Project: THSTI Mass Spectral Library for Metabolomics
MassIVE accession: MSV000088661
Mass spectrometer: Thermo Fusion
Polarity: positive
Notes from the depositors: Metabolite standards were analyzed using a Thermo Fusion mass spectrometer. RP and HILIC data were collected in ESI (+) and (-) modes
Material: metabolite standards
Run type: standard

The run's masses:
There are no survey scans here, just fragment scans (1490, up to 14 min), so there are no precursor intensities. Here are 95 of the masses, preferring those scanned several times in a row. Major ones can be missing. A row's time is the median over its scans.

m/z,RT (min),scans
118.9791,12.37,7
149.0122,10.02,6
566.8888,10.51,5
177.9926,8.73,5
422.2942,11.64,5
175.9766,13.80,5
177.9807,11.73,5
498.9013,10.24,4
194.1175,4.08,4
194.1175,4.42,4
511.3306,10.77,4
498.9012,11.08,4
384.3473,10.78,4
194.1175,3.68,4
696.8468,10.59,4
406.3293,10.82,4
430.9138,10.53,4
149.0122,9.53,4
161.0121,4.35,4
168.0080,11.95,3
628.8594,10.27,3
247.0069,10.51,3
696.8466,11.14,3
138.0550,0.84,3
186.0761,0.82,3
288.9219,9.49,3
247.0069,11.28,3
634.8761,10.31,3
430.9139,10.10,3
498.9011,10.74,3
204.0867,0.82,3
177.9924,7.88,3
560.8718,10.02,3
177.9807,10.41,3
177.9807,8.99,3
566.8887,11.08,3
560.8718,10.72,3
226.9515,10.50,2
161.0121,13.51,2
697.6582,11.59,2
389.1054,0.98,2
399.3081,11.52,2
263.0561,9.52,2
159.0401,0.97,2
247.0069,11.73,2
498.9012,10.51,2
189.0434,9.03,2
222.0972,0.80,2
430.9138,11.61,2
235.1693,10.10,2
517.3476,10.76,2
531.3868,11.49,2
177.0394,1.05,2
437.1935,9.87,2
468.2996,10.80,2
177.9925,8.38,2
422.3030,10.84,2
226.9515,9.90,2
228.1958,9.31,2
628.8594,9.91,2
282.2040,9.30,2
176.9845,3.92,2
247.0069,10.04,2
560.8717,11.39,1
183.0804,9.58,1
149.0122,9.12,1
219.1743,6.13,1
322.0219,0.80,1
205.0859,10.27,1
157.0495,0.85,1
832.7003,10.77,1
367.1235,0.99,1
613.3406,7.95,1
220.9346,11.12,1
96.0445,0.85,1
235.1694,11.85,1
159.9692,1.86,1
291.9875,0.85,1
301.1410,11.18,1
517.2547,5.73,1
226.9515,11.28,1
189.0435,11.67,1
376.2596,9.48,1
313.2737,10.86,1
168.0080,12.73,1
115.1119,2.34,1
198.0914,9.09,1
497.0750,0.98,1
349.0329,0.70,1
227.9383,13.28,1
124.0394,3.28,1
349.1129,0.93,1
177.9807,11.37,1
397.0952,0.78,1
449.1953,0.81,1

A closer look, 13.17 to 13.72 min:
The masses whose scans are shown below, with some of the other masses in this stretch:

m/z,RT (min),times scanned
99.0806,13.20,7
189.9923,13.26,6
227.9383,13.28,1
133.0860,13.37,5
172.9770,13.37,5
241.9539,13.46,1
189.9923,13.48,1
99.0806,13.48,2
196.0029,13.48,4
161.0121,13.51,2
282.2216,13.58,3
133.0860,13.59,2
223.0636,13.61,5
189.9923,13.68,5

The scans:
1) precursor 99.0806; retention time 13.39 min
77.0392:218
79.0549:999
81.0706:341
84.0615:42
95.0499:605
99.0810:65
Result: C6H11O+; most likely C6H10O as [M+H]+. No structure assigned.

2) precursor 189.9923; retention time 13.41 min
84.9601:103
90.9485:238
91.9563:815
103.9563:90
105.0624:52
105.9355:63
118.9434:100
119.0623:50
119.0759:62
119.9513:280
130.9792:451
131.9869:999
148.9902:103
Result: Reads as inorganic or metal-containing ion.

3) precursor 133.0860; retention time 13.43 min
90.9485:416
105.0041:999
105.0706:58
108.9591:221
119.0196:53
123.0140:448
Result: Ion formula probably C6H13O3+. Much of the strong signal is not assigned to this ion.

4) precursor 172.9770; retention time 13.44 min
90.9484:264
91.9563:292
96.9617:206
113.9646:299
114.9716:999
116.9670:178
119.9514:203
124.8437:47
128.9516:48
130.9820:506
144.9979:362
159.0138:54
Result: Reads as inorganic or metal-containing ion.

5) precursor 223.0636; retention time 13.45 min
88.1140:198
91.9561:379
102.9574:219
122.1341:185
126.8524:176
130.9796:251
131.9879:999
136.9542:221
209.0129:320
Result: Likely iron adduct ion: FeC8H15N4+.

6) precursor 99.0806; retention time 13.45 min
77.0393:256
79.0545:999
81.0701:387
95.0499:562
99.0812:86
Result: C6H11O+; most likely C6H10O as [M+H]+. No structure assigned.

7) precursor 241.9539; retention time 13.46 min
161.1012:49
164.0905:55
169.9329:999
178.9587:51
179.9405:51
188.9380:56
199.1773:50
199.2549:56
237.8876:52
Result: Reads as inorganic or metal-containing ion.

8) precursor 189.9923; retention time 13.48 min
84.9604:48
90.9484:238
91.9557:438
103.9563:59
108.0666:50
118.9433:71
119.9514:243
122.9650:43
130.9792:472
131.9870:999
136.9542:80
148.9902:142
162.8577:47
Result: Reads as inorganic or metal-containing ion.

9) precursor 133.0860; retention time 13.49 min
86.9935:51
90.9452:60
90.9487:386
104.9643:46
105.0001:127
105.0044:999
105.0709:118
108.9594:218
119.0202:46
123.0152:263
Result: C6H13O3+; most likely C6H12O3 as [M+H]+. No structure assigned. Much of the strong signal is not assigned to this ion.

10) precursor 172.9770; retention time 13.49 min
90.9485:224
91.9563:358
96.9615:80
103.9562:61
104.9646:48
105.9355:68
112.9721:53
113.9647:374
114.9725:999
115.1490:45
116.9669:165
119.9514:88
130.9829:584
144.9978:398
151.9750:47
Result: Reads as inorganic or metal-containing ion.

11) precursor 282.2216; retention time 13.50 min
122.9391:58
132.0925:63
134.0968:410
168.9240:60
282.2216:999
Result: C20H28N+; most likely C20H27N as [M+H]+. No structure assigned.
Fragment ions:
- 134.0968 = C9H12N+
- 282.2216 = C20H28N+ precursor

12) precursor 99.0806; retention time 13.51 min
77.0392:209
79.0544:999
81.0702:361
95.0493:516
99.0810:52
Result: C6H11O+; most likely C6H10O as [M+H]+. No structure assigned.

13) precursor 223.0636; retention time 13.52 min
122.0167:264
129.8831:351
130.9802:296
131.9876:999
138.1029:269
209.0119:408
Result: Likely iron adduct ion: FeC8H15N4+.

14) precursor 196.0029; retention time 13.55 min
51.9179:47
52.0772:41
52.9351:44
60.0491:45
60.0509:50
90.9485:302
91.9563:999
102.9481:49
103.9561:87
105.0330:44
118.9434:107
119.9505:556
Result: Reads as inorganic or metal-containing ion.

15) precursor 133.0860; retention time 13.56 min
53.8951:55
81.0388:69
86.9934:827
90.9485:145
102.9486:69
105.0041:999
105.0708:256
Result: Ion formula probably C6H13O3+. Much of the strong signal is not assigned to this ion.

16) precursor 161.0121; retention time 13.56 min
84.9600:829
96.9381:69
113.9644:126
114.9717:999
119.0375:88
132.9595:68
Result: Reads as inorganic or metal-containing ion.

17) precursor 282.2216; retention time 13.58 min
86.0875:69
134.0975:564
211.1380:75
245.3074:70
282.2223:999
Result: C20H28N+; most likely C20H27N as [M+H]+. No structure assigned.
Fragment ions:
- 134.0975 = C9H12N+
- 282.2223 = C20H28N+ precursor

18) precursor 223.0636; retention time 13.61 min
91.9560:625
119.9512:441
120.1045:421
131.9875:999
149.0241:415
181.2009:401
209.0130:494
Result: Likely iron adduct ion: FeC8H18NONa+.

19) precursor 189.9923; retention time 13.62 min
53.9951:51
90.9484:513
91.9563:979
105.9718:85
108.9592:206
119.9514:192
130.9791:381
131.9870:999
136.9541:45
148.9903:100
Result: Reads as inorganic or metal-containing ion.

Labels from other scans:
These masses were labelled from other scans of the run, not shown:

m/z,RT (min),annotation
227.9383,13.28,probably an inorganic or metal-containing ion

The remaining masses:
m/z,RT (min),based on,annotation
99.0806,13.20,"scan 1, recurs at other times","probably C6H10O [M+H]+ (perhaps background, or a peak's tail)"
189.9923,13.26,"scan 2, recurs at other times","probably an inorganic or metal-containing ion (perhaps background, or a peak's tail)"
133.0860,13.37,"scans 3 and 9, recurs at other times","probably C6H12O3 [M+H]+ (the spectrum may be mixed) (perhaps background, or a peak's tail)"
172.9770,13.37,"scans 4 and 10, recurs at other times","probably an inorganic or metal-containing ion (perhaps background, or a peak's tail)"
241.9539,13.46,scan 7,probably an inorganic or metal-containing ion
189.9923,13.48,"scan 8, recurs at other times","probably an inorganic or metal-containing ion (perhaps background, or a peak's tail)"
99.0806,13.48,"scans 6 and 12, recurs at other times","probably C6H10O [M+H]+ (perhaps background, or a peak's tail)"
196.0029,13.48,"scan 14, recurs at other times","probably an inorganic or metal-containing ion (perhaps background, or a peak's tail)"
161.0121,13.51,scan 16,probably an inorganic or metal-containing ion
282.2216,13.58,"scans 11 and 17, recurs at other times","probably C20H27N [M+H]+ (perhaps background, or a peak's tail)"
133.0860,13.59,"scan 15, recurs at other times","tentatively C6H13O3+ (the spectrum may be mixed) (perhaps background, or a peak's tail)"
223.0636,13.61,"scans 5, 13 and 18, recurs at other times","probably an iron adduct ion (perhaps background, or a peak's tail)"
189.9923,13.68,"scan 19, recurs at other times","probably an inorganic or metal-containing ion (perhaps background, or a peak's tail)"